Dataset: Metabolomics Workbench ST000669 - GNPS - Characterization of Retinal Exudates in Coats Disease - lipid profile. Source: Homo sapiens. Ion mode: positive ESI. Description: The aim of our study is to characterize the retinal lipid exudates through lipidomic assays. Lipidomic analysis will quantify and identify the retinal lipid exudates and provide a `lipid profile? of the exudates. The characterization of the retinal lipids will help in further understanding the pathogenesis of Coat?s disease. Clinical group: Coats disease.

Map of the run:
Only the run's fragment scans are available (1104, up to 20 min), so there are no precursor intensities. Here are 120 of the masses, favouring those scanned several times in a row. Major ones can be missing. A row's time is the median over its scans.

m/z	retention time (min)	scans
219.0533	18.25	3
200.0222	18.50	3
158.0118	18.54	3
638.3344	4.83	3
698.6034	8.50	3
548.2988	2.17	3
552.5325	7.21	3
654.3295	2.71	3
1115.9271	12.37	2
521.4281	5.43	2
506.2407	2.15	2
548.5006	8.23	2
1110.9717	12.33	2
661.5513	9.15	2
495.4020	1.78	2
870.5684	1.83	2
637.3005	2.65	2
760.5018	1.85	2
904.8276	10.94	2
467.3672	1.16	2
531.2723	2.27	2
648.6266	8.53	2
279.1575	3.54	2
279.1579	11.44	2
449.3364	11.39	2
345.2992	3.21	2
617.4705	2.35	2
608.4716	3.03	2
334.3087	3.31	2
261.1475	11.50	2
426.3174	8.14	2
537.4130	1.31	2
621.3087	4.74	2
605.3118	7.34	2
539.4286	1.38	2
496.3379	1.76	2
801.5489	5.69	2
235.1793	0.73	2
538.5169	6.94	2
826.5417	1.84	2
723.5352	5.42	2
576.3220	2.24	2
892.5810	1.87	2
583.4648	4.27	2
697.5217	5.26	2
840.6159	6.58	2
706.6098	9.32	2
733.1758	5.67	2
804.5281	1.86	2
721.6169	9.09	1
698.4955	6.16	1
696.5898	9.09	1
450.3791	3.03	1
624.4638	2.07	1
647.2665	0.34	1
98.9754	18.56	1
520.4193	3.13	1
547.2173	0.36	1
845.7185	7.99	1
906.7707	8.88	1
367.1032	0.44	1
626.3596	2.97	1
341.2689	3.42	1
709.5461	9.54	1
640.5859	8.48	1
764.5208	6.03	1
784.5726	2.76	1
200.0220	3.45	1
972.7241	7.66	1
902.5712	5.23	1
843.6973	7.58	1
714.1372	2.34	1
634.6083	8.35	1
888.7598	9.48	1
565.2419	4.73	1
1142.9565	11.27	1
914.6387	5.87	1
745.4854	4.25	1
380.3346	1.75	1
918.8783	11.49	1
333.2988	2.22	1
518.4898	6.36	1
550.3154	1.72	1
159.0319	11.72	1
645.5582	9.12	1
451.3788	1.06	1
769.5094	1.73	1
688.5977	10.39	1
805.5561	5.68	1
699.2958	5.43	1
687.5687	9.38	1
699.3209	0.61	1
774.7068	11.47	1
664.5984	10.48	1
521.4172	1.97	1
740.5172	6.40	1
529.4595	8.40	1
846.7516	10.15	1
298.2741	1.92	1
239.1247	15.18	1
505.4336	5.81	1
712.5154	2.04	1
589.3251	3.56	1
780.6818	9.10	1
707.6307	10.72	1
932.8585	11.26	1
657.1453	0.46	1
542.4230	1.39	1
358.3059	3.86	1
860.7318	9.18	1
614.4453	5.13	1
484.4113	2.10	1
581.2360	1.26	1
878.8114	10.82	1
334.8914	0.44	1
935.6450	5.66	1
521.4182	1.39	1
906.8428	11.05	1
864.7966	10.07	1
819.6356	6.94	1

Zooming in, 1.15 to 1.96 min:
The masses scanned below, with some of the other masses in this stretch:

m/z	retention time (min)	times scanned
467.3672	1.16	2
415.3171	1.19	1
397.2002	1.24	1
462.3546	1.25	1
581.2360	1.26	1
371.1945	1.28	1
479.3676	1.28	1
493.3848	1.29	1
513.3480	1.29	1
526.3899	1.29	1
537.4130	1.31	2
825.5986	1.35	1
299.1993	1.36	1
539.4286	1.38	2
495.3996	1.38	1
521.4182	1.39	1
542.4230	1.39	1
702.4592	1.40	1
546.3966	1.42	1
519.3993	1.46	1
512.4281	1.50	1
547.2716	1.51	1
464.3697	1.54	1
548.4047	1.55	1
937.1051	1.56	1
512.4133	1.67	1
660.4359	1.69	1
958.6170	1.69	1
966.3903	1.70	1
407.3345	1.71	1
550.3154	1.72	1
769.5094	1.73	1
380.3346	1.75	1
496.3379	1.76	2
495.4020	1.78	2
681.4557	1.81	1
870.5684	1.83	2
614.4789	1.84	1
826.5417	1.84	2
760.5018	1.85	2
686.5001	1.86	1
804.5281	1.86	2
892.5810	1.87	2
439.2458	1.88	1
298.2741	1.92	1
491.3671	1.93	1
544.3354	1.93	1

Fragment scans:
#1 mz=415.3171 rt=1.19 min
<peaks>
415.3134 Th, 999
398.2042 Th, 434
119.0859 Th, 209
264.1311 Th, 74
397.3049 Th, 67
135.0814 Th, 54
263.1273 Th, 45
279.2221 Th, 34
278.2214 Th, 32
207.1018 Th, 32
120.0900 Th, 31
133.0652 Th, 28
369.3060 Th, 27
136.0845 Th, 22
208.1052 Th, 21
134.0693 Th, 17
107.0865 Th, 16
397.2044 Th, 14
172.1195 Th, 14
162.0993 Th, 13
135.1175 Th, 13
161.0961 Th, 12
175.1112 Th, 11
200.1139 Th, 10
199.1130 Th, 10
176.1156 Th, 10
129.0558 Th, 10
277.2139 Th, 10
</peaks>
Small ions: 135.0814 C9H11O+, 119.0859 C9H11+. No formula scored well. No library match.

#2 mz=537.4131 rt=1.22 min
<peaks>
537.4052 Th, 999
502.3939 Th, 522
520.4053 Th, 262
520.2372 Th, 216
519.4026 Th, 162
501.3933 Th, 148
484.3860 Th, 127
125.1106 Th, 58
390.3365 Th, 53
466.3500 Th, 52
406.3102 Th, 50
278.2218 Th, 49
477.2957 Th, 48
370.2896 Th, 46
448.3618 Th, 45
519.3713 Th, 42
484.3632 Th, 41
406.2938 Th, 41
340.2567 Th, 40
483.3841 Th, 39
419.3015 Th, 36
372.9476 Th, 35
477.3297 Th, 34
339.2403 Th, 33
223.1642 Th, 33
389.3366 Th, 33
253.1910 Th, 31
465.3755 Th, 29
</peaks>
Losses from the precursor: 2 H2O to 501.3933. No formula scored well. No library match.

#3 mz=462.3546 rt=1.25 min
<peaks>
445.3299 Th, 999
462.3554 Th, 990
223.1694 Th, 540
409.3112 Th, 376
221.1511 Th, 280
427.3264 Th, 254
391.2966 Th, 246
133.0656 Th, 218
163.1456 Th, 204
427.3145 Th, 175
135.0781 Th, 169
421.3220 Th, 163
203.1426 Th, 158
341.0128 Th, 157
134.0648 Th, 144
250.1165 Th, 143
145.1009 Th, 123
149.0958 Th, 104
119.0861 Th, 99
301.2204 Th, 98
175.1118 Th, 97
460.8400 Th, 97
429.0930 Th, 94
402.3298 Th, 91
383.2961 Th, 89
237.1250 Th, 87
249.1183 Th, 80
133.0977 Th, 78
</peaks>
The ion is C28H48NO4+. (p = 0.94).
Annotated peaks: 119.0861: C9H11+; 133.0656: C9H9O+; 145.1009: C11H13+; 149.0958: C10H13O+; 175.1118: C12H15O+; 203.1426: C14H19O+; 223.1694: C14H23O2+; 383.2961: C26H39O2+; 409.3112: C28H41O2+ (loss of 2 H2O + NH3); 421.3220: C25H43NO4+•; 445.3299: C28H45O4+ (loss of NH3); 462.3554: C28H48NO4+ precursor

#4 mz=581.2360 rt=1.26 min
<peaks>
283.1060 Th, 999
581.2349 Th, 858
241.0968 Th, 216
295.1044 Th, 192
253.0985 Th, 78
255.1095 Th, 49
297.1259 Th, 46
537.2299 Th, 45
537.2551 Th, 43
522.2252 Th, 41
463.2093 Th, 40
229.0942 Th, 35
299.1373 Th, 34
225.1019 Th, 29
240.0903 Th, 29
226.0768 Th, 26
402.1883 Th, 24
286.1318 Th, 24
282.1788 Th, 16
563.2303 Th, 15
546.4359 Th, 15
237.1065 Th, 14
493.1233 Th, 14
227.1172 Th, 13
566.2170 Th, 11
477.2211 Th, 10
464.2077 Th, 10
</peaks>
Ion formula probably C33H33N4O6+. (p = 0.56).
Annotated peaks: 241.0968: C14H13N2O2+; 253.0985: C15H13N2O2+; 255.1095: C10H15N4O4+; 295.1044: C12H15N4O5+; 581.2349: C33H33N4O6+ precursor

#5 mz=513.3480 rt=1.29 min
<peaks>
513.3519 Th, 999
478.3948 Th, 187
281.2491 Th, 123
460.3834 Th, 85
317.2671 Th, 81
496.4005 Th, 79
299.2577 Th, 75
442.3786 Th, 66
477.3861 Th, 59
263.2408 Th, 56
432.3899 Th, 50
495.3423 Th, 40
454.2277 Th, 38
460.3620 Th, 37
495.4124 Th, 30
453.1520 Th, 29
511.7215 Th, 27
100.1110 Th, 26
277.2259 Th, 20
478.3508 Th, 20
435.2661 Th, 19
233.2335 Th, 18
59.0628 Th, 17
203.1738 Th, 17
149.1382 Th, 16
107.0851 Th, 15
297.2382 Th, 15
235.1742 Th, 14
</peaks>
Losses from the precursor: H2O to 495.3423. Small ions: 100.1110 C6H14N+. No formula scored well. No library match.

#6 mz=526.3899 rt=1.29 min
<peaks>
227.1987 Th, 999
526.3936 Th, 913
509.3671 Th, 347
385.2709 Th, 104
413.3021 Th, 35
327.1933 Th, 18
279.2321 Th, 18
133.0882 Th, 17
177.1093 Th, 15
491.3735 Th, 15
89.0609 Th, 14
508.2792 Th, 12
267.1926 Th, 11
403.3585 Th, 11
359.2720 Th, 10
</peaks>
Ion formula probably C26H56NO9+. The call may need more than this one scan.

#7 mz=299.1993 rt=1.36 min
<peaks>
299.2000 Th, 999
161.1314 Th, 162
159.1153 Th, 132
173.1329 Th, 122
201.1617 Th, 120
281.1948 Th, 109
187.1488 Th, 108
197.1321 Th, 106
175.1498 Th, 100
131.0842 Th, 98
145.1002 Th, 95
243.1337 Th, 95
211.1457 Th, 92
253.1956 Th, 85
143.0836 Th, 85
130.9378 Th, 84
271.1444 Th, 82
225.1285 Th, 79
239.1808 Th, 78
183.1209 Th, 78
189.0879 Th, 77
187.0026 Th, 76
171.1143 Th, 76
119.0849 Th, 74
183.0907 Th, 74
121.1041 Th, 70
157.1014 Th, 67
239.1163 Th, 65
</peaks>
The ion is C20H27O2+.

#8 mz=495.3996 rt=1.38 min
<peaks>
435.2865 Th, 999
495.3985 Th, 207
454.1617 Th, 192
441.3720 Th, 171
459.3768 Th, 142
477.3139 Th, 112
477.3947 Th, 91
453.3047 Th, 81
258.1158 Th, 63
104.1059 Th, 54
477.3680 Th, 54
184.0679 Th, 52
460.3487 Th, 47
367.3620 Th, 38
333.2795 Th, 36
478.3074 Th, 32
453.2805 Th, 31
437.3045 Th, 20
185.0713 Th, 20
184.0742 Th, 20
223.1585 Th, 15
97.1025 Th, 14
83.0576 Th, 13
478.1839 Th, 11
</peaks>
Losses from the precursor: 3 H2O to 441.3720. Small ions: 104.1059 C5H14NO+. No formula scored well. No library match.

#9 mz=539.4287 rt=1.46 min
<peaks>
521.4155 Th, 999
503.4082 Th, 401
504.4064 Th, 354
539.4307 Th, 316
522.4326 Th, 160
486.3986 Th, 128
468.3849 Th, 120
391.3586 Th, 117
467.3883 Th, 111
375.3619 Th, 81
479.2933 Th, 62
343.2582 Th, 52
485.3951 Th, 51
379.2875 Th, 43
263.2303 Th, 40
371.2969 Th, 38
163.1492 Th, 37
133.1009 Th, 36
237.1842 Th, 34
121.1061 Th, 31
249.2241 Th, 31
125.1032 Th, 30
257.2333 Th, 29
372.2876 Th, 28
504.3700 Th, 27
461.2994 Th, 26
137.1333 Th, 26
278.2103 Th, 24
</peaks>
Ion formula probably C32H59O6+. This scan alone may not settle the call.

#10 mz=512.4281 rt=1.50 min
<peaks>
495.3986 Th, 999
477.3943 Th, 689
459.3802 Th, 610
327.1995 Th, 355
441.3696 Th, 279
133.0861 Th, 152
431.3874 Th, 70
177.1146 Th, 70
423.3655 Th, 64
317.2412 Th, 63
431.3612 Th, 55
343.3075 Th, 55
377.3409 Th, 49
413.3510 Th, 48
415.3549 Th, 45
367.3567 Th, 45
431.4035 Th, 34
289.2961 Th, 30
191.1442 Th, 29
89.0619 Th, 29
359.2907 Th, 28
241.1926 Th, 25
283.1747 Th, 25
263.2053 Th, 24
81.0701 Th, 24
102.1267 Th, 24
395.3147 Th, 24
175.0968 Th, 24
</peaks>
Losses from the precursor: H2O + NH3 to 477.3943. No formula scored well. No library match.

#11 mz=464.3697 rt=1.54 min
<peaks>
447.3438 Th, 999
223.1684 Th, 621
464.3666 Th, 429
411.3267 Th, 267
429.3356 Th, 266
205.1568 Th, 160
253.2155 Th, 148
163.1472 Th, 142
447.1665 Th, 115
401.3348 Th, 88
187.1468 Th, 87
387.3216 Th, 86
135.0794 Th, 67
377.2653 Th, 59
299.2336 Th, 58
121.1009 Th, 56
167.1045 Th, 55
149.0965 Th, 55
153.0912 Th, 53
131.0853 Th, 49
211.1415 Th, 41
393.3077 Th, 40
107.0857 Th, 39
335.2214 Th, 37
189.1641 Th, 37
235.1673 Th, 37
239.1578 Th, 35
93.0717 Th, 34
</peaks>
Ion formula probably C28H50NO4+. (p = 0.81).
Annotated peaks: 121.1009: C9H13+; 131.0853: C10H11+; 135.0794: C9H11O+; 149.0965: C10H13O+; 153.0912: C9H13O2+; 163.1472: C12H19+; 187.1468: C14H19+; 223.1684: C14H23O2+; 253.2155: C16H29O2+; 411.3267: C28H43O2+ (loss of 2 H2O + NH3); 429.3356: C28H45O3+ (loss of H2O + NH3); 447.3438: C28H47O4+ (loss of NH3)

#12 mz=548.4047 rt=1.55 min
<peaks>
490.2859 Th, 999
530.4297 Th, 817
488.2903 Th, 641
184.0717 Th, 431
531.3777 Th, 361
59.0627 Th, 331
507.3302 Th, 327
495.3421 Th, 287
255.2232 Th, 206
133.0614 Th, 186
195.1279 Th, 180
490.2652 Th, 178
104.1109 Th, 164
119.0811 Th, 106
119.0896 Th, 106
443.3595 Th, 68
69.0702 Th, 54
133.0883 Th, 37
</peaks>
Small ions: 119.0811 C4H11N2O2+, 69.0702 C5H9+. No formula scored well. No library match.

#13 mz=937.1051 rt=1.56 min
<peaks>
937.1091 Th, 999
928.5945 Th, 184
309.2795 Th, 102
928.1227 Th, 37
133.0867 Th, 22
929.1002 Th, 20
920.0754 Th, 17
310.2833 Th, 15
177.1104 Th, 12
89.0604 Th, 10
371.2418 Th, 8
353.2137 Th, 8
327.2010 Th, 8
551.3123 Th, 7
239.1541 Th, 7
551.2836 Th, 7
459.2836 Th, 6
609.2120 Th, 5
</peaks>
Small ions: 133.0867 C6H13O3+, 89.0604 C4H9O2+. No formula scored well. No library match.

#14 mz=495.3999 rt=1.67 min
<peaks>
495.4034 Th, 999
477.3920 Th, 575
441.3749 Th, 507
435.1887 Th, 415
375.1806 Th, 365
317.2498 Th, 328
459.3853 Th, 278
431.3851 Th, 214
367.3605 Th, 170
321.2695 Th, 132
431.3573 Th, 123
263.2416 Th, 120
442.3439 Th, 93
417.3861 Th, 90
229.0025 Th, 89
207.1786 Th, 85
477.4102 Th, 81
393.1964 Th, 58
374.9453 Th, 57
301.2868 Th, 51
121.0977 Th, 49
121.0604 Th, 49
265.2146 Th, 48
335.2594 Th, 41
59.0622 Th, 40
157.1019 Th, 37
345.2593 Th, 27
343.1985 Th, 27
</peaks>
Ion formula probably C30H55O5+.

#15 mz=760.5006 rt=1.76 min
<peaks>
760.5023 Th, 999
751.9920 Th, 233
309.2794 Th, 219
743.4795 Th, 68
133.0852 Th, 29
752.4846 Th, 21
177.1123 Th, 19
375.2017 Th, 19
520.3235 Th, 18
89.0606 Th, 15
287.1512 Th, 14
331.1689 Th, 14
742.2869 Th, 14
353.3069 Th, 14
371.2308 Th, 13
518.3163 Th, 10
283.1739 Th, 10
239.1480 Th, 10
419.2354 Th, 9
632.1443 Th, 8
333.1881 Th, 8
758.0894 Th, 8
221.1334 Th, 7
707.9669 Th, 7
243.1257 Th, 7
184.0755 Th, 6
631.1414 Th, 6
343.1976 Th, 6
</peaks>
Losses from the precursor: NH3 to 743.4795. Small ions: 89.0606 C4H9O2+. No formula scored well. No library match.

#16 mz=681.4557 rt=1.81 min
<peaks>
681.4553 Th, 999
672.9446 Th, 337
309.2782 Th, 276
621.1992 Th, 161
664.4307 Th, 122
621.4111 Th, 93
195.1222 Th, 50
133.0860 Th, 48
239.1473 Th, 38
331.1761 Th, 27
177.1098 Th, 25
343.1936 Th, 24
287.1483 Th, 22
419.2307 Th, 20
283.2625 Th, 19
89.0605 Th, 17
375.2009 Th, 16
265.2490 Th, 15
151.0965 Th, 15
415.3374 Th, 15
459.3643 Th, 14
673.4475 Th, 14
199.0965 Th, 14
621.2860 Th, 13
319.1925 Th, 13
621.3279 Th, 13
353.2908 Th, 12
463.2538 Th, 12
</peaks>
Losses from the precursor: NH3 to 664.4307. Small ions: 89.0605 C4H9O2+. No formula scored well. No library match.

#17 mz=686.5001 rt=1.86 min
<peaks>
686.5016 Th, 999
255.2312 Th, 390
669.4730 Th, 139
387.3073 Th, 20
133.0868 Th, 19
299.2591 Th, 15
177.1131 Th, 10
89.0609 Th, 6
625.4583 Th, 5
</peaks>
[M+NH4]+ of C34H68O12; a weak lead is CCCCCCCCCCCCCC(=O)OCCOCCOCCOCCOCCOCCOCCOCCOCCOCCO or something close to it. (p = 0.50).
Annotated peaks: 133.0868: C6H13O3+; 255.2312: C16H31O2+; 686.5016: C34H72NO12+ precursor

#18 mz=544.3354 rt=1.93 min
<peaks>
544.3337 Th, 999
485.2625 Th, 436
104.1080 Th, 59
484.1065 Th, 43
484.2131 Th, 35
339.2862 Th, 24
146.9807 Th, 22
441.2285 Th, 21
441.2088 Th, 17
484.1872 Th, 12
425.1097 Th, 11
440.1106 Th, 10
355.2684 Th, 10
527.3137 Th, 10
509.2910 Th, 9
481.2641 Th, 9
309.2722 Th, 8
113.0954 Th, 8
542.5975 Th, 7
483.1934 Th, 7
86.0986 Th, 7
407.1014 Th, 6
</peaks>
Ion C26H52NNaO7P+, likely [M+Na]+ of C26H52NO7P; structure open. This scan alone may not settle the call. (p = 0.91).
Annotated peaks: 104.1080: C5H14NO+; 146.9807: C2H5NaO4P+; 339.2862: C19H40NaO3+; 485.2625: C23H43NaO7P+ (loss of C3H9N); 544.3337: C26H52NNaO7P+ precursor

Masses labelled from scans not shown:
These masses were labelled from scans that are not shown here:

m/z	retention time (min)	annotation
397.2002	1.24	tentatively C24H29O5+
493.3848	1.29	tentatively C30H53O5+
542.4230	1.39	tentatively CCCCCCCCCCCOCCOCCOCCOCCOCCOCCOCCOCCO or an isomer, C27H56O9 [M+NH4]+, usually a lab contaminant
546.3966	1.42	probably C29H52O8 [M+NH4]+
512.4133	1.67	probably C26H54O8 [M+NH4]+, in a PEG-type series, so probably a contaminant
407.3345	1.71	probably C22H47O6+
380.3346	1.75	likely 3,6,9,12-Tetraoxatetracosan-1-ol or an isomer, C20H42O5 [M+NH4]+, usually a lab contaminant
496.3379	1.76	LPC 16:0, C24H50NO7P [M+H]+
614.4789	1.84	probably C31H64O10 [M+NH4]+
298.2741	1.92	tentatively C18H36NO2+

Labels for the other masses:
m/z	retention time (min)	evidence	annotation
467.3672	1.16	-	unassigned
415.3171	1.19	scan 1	unassigned
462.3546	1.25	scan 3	C28H48NO4+
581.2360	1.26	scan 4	tentatively C33H33N4O6+
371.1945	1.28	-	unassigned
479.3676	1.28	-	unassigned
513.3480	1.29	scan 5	unassigned
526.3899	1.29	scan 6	tentatively C26H56NO9+
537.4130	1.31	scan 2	unassigned
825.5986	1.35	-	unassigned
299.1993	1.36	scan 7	probably C20H27O2+
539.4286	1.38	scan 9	tentatively C32H59O6+
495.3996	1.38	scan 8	unassigned
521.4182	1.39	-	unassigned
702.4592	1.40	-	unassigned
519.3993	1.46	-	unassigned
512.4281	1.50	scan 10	unassigned
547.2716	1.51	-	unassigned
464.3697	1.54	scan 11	tentatively C28H50NO4+
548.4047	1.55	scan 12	unassigned
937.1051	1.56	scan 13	unassigned
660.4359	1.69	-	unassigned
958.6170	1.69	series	probably an ethoxylated polymer, one of a series with steps of C2H4O
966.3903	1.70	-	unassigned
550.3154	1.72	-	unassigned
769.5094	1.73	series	probably an ethoxylated polymer, one of a series with steps of C2H4O
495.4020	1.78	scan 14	tentatively C30H55O5+
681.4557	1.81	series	probably an ethoxylated polymer, one of a series with steps of C2H4O
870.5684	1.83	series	probably an ethoxylated polymer, one of a series with steps of C2H4O
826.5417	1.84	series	probably an ethoxylated polymer, one of a series with steps of C2H4O
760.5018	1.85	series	probably an ethoxylated polymer, one of a series with steps of C2H4O
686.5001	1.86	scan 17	tentatively CCCCCCCCCCCCCC(=O)OCCOCCOCCOCCOCCOCCOCCOCCOCCOCCO or an isomer, C34H68O12 [M+NH4]+, usually a lab contaminant
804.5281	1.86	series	probably an ethoxylated polymer, one of a series with steps of C2H4O
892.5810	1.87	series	probably an ethoxylated polymer, one of a series with steps of C2H4O
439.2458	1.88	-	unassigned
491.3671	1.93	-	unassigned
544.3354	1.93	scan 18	probably C26H52NO7P [M+Na]+